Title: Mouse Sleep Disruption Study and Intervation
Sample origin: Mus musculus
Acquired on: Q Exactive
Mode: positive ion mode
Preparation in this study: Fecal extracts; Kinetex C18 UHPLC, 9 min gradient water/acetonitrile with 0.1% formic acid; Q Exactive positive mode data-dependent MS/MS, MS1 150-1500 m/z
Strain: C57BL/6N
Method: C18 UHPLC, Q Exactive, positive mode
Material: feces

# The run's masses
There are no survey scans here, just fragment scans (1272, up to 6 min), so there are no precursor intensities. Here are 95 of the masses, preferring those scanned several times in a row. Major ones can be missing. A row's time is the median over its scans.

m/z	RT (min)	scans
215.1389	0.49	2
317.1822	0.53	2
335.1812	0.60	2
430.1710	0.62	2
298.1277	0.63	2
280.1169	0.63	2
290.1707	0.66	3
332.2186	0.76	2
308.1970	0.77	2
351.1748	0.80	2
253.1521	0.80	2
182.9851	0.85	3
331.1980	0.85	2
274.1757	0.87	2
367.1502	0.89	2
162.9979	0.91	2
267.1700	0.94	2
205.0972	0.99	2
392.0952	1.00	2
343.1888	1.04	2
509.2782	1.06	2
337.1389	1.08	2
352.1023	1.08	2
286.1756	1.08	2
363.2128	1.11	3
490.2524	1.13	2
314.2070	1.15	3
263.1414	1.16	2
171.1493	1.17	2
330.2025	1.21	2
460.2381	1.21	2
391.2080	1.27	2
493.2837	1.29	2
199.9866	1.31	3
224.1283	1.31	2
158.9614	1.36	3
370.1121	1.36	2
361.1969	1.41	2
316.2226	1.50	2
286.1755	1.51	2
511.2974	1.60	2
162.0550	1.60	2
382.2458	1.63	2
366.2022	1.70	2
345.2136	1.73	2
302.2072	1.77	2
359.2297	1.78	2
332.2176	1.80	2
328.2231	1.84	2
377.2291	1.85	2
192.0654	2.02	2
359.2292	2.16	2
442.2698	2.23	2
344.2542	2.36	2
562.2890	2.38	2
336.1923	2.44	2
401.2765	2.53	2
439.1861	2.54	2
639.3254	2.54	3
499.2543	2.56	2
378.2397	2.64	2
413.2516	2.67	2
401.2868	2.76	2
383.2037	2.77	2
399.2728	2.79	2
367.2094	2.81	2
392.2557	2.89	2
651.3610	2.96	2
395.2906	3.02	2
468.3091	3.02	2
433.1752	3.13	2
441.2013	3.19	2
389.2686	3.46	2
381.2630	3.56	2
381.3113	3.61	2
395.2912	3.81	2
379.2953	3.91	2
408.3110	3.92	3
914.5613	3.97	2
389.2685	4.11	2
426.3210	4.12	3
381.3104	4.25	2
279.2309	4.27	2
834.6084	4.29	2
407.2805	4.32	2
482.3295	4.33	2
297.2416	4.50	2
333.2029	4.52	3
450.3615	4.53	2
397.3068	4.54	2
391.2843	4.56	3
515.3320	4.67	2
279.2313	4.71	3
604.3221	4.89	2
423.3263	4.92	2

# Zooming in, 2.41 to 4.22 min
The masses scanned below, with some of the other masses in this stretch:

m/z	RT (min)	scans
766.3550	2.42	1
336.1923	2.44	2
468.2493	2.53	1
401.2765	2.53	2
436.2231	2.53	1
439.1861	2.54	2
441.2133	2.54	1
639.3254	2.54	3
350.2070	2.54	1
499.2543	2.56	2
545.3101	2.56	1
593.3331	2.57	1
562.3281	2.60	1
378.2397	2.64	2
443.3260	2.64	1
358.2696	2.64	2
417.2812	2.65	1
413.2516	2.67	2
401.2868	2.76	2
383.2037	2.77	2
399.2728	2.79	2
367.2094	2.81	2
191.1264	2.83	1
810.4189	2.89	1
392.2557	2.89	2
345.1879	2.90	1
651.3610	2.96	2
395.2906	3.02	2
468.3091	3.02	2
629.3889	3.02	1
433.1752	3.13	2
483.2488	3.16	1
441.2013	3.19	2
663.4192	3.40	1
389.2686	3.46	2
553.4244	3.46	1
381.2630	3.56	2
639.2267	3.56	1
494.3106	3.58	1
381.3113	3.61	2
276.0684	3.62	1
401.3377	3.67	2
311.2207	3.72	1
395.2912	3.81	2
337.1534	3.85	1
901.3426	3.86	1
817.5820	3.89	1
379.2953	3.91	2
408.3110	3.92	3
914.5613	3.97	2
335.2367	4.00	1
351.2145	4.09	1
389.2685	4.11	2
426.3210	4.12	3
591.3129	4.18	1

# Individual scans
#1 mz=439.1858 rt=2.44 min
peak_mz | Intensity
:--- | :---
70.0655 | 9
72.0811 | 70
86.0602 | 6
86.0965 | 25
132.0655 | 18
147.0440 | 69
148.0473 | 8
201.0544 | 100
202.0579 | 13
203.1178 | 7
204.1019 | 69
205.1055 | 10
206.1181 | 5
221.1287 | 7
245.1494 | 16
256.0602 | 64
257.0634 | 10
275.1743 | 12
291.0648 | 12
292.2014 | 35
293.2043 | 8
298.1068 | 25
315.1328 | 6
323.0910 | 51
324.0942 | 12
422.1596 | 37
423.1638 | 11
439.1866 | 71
Likely formula C24H26N2O6 ([M+H]+, ion C24H27N2O6+). Confidence 0.83.
Peak formulas, by exact mass:
  70.0655: C4H8N+
  72.0811: C4H10N+
  86.0602: C4H8NO+
  86.0965: C5H12N+
  132.0655: C5H10NO3+
  147.0440: C9H7O2+
  201.0544: C12H9O3+
  203.1178: C12H15N2O+
  204.1019: C12H14NO2+
  206.1181: C12H16NO2+
  221.1287: C12H17N2O2+
  256.0602: C14H10NO4+ loss of C10H17NO2
  275.1743: C16H23N2O2+ loss of C8H4O4
  291.0648: C18H11O4+ loss of C6H16N2O2
  298.1068: C17H16NO4+ loss of C7H11NO2
  315.1328: C17H19N2O4+ loss of C7H8O2
  323.0910: C19H15O5+ loss of C5H12N2O
  422.1596: C24H24NO6+ loss of NH3
  439.1866: C24H27N2O6+ precursor

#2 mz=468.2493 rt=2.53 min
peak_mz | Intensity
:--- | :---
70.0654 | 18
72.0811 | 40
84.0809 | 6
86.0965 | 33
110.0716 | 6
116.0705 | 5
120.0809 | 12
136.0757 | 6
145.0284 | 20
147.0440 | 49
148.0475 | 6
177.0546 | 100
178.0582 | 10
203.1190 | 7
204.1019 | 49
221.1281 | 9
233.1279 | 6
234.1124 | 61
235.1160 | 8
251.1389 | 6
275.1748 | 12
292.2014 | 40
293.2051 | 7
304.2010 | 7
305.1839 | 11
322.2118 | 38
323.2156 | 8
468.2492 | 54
Likely formula C26H33N3O5 ([M+H]+, ion C26H34N3O5+). Confidence 0.97.
Peak formulas, by exact mass:
  70.0654: C4H8N+
  72.0811: C4H10N+
  84.0809: C5H10N+
  86.0965: C5H12N+
  110.0716: C5H8N3+
  116.0705: C5H10NO2+
  136.0757: C8H10NO+
  145.0284: C9H5O2+
  147.0440: C9H7O2+
  177.0546: C10H9O3+
  204.1019: C12H14NO2+
  221.1281: C12H17N2O2+
  233.1279: C13H17N2O2+
  234.1124: C13H16NO3+
  251.1389: C13H19N2O3+
  275.1748: C16H23N2O2+ loss of C10H11NO3
  292.2014: C16H26N3O2+ loss of C10H8O3
  304.2010: C17H26N3O2+ loss of C9H8O3
  322.2118: C17H28N3O3+ loss of C9H6O2
  468.2492: C26H34N3O5+ precursor
Chance of each structure for C26H33N3O5 [M+H]+:
  COc1cc(C=CC(=O)N(CCCCN)CCCNC(=O)C=Cc2ccc(O)cc2)ccc1O: 18%
  COc1cc(C=CC(=O)NCCCN(CCCCN)C(=O)C=Cc2ccc(O)cc2)ccc1O: 10%
  COc1cc(C=CC(=O)NCCCCNCCCNC(=O)C=Cc2ccc(O)cc2)ccc1O: 4%
  COc1cc(C=CC(=O)NCCCNCCCCNC(=O)C=Cc2ccc(O)cc2)ccc1O: 4%
  other: 64%

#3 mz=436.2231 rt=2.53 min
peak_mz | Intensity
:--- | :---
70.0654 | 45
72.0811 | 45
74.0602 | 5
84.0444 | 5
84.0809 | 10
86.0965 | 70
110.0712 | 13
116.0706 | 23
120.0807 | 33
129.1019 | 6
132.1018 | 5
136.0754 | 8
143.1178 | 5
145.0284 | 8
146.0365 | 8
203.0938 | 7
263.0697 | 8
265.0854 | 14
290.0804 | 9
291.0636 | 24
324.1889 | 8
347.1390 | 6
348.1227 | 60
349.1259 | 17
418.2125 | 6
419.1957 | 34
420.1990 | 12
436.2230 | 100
Likely formula C25H29N3O4 ([M+H]+, ion C25H30N3O4+). Confidence 0.89.
Peak formulas, by exact mass:
  70.0654: C4H8N+
  72.0811: C4H10N+
  74.0602: C3H8NO+
  84.0444: C4H6NO+
  84.0809: C5H10N+
  86.0965: C5H12N+
  110.0712: C5H8N3+
  116.0706: C5H10NO2+
  129.1019: C6H13N2O+
  132.1018: C6H14NO2+
  136.0754: C8H10NO+
  143.1178: C7H15N2O+
  145.0284: C9H5O2+
  146.0365: C9H6O2+•
  203.0938: C12H13NO2+•
  263.0697: C17H11O3+ loss of C8H19N3O
  265.0854: C17H13O3+ loss of C8H17N3O
  290.0804: C18H12NO3+ loss of C7H18N2O
  291.0636: C16H9N3O3+•
  347.1390: C21H19N2O3+ loss of C4H11NO
  348.1227: C21H18NO4+ loss of C4H12N2
  418.2125: C25H28N3O3+ loss of H2O
  419.1957: C25H27N2O4+ loss of NH3
  436.2230: C25H30N3O4+ precursor
Chance of each structure for C25H29N3O4 [M+H]+:
  Cadabicine, O=C1C=Cc2ccc(O)c(c2)Oc2ccc(cc2)C=CC(=O)NCCCNCCCCN1: 22%
  O=C1C=Cc2ccc(cc2)Oc2cc(ccc2O)C=CC(=O)NCCCNCCCCN1 (in silico): 6%
  other: 72%

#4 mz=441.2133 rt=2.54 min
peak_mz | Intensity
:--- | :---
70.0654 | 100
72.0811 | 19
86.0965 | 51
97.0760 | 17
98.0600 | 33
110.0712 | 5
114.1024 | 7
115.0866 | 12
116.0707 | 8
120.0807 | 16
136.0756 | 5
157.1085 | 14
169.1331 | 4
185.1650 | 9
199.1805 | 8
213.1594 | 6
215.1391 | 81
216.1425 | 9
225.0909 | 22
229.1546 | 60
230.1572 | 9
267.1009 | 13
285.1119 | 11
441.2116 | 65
[M+H]+ of C23H28N4O5; a weak lead is Phe-Gln-Phe, NC(=O)CCC(NC(=O)C(N)Cc1ccccc1)C(=O)NC(Cc1ccccc1)C(=O)O or something close to it. A better scan would help confirm this. Confidence 0.63.
Peak formulas, by exact mass:
  70.0654: C4H8N+
  72.0811: C4H10N+
  86.0965: C5H12N+
  97.0760: C5H9N2+
  98.0600: C5H8NO+
  110.0712: C5H8N3+
  114.1024: C5H12N3+
  115.0866: C5H11N2O+
  116.0707: C5H10NO2+
  136.0756: C8H10NO+
  157.1085: C6H13N4O+
  169.1331: C9H17N2O+
  185.1650: C10H21N2O+
  199.1805: C11H23N2O+
  213.1594: C11H21N2O2+
  215.1391: C10H19N2O3+
  225.0909: C15H13O2+
  229.1546: C11H21N2O3+
  267.1009: C17H15O3+ loss of C6H14N4O2
  285.1119: C17H17O4+ loss of C6H12N4O
  441.2116: C23H29N4O5+ precursor

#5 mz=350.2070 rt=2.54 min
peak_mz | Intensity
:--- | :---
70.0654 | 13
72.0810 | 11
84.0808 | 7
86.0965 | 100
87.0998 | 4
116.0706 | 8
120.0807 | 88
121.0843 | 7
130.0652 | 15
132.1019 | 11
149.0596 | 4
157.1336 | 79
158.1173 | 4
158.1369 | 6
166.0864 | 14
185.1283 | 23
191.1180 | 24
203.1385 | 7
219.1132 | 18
Likely formula C18H27N3O4 ([M+H]+, ion C18H28N3O4+). Confidence 0.99. Likely class: Polypeptides.
Peak formulas, by exact mass:
  70.0654: C4H8N+
  72.0810: C4H10N+
  84.0808: C5H10N+
  86.0965: C5H12N+
  116.0706: C5H10NO2+
  130.0652: C9H8N+
  132.1019: C6H14NO2+
  149.0596: C9H9O2+
  157.1336: C8H17N2O+ loss of C10H11NO3
  158.1173: C8H16NO2+ loss of C10H12N2O2
  166.0864: C9H12NO2+ loss of C9H16N2O2
  185.1283: C9H17N2O2+ loss of C9H11NO2
  191.1180: C11H15N2O+ loss of C7H13NO3
  203.1385: C9H19N2O3+ loss of C9H9NO
  219.1132: C12H15N2O2+ loss of C6H13NO2
Chance of each structure for C18H27N3O4 [M+H]+:
  Ala-Ile-Phe, CCC(C)C(NC(=O)C(C)N)C(=O)NC(Cc1ccccc1)C(=O)O: 8%
  Leu-Ala-Phe, CC(C)CC(N)C(=O)NC(C)C(=O)NC(Cc1ccccc1)C(=O)O: 5%
  other: 87%

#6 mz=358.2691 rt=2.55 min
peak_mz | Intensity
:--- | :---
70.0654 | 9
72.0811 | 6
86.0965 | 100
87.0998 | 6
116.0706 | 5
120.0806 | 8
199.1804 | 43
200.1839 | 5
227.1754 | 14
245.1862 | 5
Likely formula C18H35N3O4 ([M+H]+, ion C18H36N3O4+). Confidence 0.97.
Peak formulas, by exact mass:
  70.0654: C4H8N+
  72.0811: C4H10N+
  86.0965: C5H12N+
  116.0706: C5H10NO2+
  199.1804: C11H23N2O+ loss of C7H13NO3
  227.1754: C12H23N2O2+ loss of C6H13NO2
  245.1862: C12H25N2O3+ loss of C6H11NO
Chance of each structure for C18H35N3O4 [M+H]+:
  Leu-leu-leu, CC(C)CC(N)C(=O)NC(CC(C)C)C(=O)NC(CC(C)C)C(=O)O: 15%
  Ile-Ile-Ile, CCC(C)C(N)C(=O)NC(C(=O)NC(C(=O)O)C(C)CC)C(C)CC: 4%
  other: 81%

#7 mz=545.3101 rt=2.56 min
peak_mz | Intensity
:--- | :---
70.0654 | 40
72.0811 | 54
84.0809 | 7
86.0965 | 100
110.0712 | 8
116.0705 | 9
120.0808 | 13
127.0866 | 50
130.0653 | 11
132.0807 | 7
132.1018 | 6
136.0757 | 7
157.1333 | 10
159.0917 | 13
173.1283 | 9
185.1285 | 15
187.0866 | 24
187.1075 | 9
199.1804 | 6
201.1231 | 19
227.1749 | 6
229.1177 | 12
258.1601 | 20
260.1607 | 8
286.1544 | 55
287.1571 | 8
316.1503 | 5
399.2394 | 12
Likely formula C27H40N6O6 ([M+H]+, ion C27H41N6O6+). Confidence 0.99. Likely class: Polypeptides.
Peak formulas, by exact mass:
  70.0654: C4H8N+
  72.0811: C4H10N+
  84.0809: C5H10N+
  86.0965: C5H12N+
  110.0712: C5H8N3+
  116.0705: C5H10NO2+
  127.0866: C6H11N2O+
  130.0653: C9H8N+
  132.0807: C9H10N+
  132.1018: C6H14NO2+
  136.0757: C8H10NO+
  157.1333: C8H17N2O+
  159.0917: C10H11N2+
  173.1283: C8H17N2O2+
  185.1285: C9H17N2O2+
  187.0866: C11H11N2O+
  187.1075: C8H15N2O3+
  199.1804: C11H23N2O+
  201.1231: C9H17N2O3+
  227.1749: C12H23N2O2+
  229.1177: C10H17N2O4+
  258.1601: C15H20N3O+
  260.1607: C11H22N3O4+
  286.1544: C16H20N3O2+
  316.1503: C13H22N3O6+
  399.2394: C22H31N4O3+ loss of C5H10N2O3

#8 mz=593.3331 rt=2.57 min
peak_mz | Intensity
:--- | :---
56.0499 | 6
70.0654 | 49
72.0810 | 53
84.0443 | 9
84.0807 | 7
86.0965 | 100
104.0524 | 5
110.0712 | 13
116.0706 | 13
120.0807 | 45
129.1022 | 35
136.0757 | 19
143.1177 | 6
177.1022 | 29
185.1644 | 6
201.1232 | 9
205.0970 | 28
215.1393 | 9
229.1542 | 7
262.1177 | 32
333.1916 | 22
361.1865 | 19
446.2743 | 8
Best ion formula, uncertain: C33H45N4O6+. The call may need more than this one scan. Confidence 0.71.
Peak formulas, by exact mass:
  56.0499: C3H6N+
  70.0654: C4H8N+
  72.0810: C4H10N+
  84.0443: C4H6NO+
  84.0807: C5H10N+
  86.0965: C5H12N+
  110.0712: C5H8N3+
  116.0706: C5H10NO2+
  129.1022: C6H13N2O+
  136.0757: C8H10NO+
  143.1177: C7H15N2O+
  177.1022: C10H13N2O+
  185.1644: C10H21N2O+
  201.1232: C9H17N2O3+
  205.0970: C11H13N2O2+
  215.1393: C10H19N2O3+
  229.1542: C11H21N2O3+
  262.1177: C13H16N3O3+
  333.1916: C17H25N4O3+
  361.1865: C18H25N4O4+
Chance of each structure for C33H44N4O6 [M+H]+:
  CCC1=C(C)C(Cc2[nH]c(C=C3N=C(CC4NC(=O)C(C)C4CC)C(C)=C3CCC(=O)O)c(CCC(=O)O)c2C)NC1=O (in silico): 10%
  other: 90%

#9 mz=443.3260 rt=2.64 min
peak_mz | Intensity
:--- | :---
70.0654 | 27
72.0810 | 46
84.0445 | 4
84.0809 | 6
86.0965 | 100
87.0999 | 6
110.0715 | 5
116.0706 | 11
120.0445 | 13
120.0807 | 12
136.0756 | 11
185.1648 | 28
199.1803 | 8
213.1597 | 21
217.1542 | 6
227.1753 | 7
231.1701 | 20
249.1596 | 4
Candidate ion formulas, none certain: C27H43N2O3+, score 0.70. If right, neutral C27H42N2O3, [M+H]+. Assuming C27H43N2O3+: assigned ions: 249.1596 C14H21N2O2+, 231.1701 C11H23N2O3+, 227.1753 C12H23N2O2+, 217.1542 C10H21N2O3+, 213.1597 C11H21N2O2+, 199.1803 C11H23N2O+, 185.1648 C10H21N2O+, 136.0756 C8H10NO+, 120.0445 C7H6NO+, 116.0706 C5H10NO2+, 86.0965 C5H12N+, 84.0809 C5H10N+, 84.0445 C4H6NO+, 72.0810 C4H10N+, 70.0654 C4H8N+. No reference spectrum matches.

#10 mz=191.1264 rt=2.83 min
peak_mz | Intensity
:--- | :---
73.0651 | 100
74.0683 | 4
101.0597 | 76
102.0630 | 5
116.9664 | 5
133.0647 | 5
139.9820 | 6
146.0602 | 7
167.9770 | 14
Likely formula C9H18O4 ([M+H]+, ion C9H19O4+). Confidence 0.95.
Peak formulas, by exact mass:
  73.0651: C4H9O+ loss of C5H10O3
  101.0597: C5H9O2+ loss of C4H10O2
Chance of each structure for C9H18O4 [M+H]+:
  1-(1-methoxypropan-2-yloxy)propan-2-yl acetate, COCC(C)OCC(C)OC(C)=O: 43%
  2-(1-methoxypropan-2-yloxy)propyl acetate, COCC(C)OC(C)COC(C)=O: 6%
  2-(2-methoxypropoxy)propyl acetate, COC(C)COC(C)COC(C)=O: 4%
  other: 47%

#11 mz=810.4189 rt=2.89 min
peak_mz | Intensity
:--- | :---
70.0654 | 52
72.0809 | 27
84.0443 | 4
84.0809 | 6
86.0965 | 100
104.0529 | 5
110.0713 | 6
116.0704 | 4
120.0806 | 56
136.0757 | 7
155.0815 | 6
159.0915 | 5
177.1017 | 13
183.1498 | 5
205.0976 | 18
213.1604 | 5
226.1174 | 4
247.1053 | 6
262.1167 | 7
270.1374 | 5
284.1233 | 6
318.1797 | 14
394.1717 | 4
Fragments with one fitting formula: 155.0815 C7H11N2O2+, 136.0757 C8H10NO+, 110.0713 C5H8N3+, 86.0965 C5H12N+, 84.0809 C5H10N+, 72.0809 C4H10N+, 70.0654 C4H8N+. No formula scored well. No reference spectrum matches.

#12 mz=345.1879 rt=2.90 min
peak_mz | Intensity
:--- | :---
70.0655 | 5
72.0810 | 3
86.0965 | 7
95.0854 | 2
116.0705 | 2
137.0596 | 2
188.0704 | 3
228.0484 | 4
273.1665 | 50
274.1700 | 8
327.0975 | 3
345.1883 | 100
Fragments with one fitting formula: 86.0965 C5H12N+, 72.0810 C4H10N+, 70.0655 C4H8N+. No formula scored well. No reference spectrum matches.

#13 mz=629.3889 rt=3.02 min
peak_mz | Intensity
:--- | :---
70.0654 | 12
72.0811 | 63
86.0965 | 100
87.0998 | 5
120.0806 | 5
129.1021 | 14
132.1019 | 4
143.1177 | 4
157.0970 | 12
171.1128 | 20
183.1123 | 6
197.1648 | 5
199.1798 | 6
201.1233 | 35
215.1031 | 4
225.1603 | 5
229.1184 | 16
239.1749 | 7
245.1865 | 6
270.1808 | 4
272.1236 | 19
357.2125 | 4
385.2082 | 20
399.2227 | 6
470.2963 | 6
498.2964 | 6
Likely formula C29H52N6O9 ([M+H]+, ion C29H53N6O9+). Confidence 0.91.
Peak formulas, by exact mass:
  70.0654: C4H8N+
  72.0811: C4H10N+
  86.0965: C5H12N+
  129.1021: C6H13N2O+
  132.1019: C6H14NO2+
  143.1177: C7H15N2O+
  157.0970: C7H13N2O2+
  171.1128: C8H15N2O2+
  183.1123: C9H15N2O2+
  197.1648: C11H21N2O+
  199.1798: C11H23N2O+
  201.1233: C9H17N2O3+
  225.1603: C12H21N2O2+
  239.1749: C13H23N2O2+
  245.1865: C12H25N2O3+
  270.1808: C13H24N3O3+
  272.1236: C11H18N3O5+
  385.2082: C17H29N4O6+
  399.2227: C18H31N4O6+
  470.2963: C22H40N5O6+ loss of C7H13NO3
  498.2964: C28H40N3O5+

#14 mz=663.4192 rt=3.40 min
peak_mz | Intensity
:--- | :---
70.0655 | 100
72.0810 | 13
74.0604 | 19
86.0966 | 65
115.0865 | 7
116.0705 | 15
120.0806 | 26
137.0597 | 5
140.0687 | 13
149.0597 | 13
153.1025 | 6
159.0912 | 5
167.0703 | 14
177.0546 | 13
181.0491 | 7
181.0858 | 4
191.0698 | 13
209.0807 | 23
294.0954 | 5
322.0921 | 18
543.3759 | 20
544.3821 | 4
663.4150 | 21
Fragments with one fitting formula: 159.0912 C10H11N2+, 153.1025 C8H13N2O+, 116.0705 C5H10NO2+, 115.0865 C5H11N2O+, 86.0966 C5H12N+, 74.0604 C3H8NO+, 72.0810 C4H10N+, 70.0655 C4H8N+. No formula scored well. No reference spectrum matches.

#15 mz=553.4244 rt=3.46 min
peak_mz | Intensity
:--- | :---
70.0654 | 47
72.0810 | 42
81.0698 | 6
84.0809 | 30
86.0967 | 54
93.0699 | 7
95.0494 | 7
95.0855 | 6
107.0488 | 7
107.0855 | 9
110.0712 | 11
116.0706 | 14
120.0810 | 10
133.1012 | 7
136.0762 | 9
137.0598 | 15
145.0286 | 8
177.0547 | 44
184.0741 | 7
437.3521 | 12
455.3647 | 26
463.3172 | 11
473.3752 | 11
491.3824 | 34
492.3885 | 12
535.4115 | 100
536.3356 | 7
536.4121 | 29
Fragments with one fitting formula: 136.0762 C8H10NO+, 133.1012 C10H13+, 116.0706 C5H10NO2+, 110.0712 C5H8N3+, 107.0855 C8H11+, 95.0855 C7H11+, 95.0494 C6H7O+, 93.0699 C7H9+, 86.0967 C5H12N+, 84.0809 C5H10N+, 81.0698 C6H9+, 72.0810 C4H10N+, 70.0654 C4H8N+. No formula scored well. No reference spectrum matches.

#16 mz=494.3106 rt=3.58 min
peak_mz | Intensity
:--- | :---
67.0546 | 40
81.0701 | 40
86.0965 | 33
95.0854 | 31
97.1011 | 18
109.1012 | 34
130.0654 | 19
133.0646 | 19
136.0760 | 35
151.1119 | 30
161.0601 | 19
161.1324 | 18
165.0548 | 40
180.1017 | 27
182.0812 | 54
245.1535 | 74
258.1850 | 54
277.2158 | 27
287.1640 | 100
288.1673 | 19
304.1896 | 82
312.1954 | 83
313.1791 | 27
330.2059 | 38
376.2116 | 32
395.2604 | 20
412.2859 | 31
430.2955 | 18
Composition C27H44NO7+; not identified further. Confidence 0.94.
Peak formulas, by exact mass:
  67.0546: C5H7+
  81.0701: C6H9+
  86.0965: C5H12N+
  95.0854: C7H11+
  97.1011: C7H13+
  109.1012: C8H13+
  130.0654: C9H8N+
  133.0646: C9H9O+
  136.0760: C8H10NO+
  151.1119: C10H15O+
  161.0601: C10H9O2+
  161.1324: C12H17+
  165.0548: C9H9O3+
  180.1017: C10H14NO2+
  182.0812: C9H12NO3+
  245.1535: C16H21O2+
  258.1850: C17H24NO+
  277.2158: C18H29O2+
  287.1640: C18H23O3+
  304.1896: C18H26NO3+ loss of C9H18O4
  330.2059: C20H28NO3+ loss of C7H16O4
  376.2116: C21H30NO5+ loss of C6H14O2
  412.2859: C26H38NO3+
  430.2955: C26H40NO4+ loss of CH2O2 + H2O

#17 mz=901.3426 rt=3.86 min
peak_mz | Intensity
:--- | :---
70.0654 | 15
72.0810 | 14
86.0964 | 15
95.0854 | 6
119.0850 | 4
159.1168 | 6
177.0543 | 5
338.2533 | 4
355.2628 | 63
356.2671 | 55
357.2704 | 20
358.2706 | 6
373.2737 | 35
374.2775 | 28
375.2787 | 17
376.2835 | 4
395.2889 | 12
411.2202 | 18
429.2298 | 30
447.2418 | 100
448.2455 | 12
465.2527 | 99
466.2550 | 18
Fragments with one fitting formula: 159.1168 C12H15+, 95.0854 C7H11+, 86.0964 C5H12N+, 72.0810 C4H10N+, 70.0654 C4H8N+. No formula scored well. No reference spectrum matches.

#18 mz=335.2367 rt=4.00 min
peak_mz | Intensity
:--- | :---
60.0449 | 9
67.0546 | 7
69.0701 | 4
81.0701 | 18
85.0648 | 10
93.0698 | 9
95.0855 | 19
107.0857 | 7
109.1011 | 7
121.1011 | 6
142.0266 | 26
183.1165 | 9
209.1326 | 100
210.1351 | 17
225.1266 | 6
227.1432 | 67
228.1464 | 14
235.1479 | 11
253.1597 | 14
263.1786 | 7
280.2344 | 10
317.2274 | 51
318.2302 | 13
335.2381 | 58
Best ion formula, uncertain: C24H31O+. May be an in-source fragment. Confidence 0.85.
Peak formulas, by exact mass:
  67.0546: C5H7+
  69.0701: C5H9+
  81.0701: C6H9+
  85.0648: C5H9O+
  93.0698: C7H9+
  95.0855: C7H11+
  107.0857: C8H11+
  109.1011: C8H13+
  121.1011: C9H13+
  183.1165: C14H15+ loss of C10H16O
  209.1326: C16H17+ loss of C8H14O
  225.1266: C16H17O+ loss of C8H14
  227.1432: C16H19O+ loss of C8H12
  235.1479: C18H19+ loss of C6H12O
  253.1597: C18H21O+ loss of C6H10
  263.1786: C20H23+ loss of C4H8O
  317.2274: C24H29+ loss of H2O
  335.2381: C24H31O+ precursor

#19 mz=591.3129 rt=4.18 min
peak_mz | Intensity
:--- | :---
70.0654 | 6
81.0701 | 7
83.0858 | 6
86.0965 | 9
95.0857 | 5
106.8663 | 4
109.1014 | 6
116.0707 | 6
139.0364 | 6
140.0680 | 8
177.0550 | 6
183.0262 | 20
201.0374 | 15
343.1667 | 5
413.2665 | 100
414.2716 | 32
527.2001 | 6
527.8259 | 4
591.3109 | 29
Likely formula C30H48O10 ([M+Na]+, ion C30H48NaO10+). Confidence 0.92. Likely class: Steroids and steroid derivatives.
Peak formulas, by exact mass:
  81.0701: C6H9+
  83.0858: C6H11+
  95.0857: C7H11+
  109.1014: C8H13+
  139.0364: C5H8NaO3+
  177.0550: C10H9O3+
  183.0262: C6H8NaO5+
  201.0374: C6H10NaO6+
  591.3109: C30H48NaO10+ precursor

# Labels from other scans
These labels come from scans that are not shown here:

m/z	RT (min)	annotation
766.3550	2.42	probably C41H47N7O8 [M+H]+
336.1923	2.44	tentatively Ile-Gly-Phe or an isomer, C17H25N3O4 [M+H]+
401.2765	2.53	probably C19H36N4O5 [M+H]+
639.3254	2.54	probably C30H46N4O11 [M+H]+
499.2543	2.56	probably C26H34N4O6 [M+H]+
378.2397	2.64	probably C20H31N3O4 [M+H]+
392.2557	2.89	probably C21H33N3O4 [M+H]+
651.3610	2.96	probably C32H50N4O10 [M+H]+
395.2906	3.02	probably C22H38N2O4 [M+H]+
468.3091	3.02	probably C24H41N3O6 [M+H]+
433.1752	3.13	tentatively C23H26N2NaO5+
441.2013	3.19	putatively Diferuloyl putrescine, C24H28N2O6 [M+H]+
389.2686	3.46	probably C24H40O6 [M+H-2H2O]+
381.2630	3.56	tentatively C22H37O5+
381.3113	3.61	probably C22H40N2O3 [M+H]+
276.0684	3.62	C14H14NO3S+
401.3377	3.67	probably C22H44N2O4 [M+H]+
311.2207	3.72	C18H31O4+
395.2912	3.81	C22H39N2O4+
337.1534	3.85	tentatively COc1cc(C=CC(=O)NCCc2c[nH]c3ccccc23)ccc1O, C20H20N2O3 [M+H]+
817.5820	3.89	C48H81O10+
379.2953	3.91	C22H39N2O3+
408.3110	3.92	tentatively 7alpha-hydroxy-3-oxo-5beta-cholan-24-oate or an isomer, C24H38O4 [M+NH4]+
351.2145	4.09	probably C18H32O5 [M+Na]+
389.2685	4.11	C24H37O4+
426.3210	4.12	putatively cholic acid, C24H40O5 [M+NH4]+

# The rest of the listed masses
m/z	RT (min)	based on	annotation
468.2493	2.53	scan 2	probably C26H33N3O5 [M+H]+
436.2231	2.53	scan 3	probably C25H29N3O4 [M+H]+
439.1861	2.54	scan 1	probably C24H26N2O6 [M+H]+
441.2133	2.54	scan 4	tentatively Phe-Gln-Phe or an isomer, C23H28N4O5 [M+H]+
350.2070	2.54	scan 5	probably C18H27N3O4 [M+H]+
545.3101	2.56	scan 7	probably C27H40N6O6 [M+H]+
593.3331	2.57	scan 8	tentatively C33H45N4O6+
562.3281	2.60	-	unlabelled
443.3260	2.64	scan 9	unlabelled
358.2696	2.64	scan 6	probably C18H35N3O4 [M+H]+
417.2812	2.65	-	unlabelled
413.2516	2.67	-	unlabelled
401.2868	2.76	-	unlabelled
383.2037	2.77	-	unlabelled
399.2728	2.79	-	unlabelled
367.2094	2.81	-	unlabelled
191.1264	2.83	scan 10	probably C9H18O4 [M+H]+
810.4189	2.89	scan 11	unlabelled
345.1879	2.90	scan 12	unlabelled
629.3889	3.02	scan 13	probably C29H52N6O9 [M+H]+
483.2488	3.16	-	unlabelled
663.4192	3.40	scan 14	unlabelled
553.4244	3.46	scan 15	unlabelled
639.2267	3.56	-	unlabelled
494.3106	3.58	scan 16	C27H44NO7+
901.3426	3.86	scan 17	unlabelled
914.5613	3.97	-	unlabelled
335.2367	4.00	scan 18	tentatively C24H31O+
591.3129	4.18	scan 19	probably C30H48O10 [M+Na]+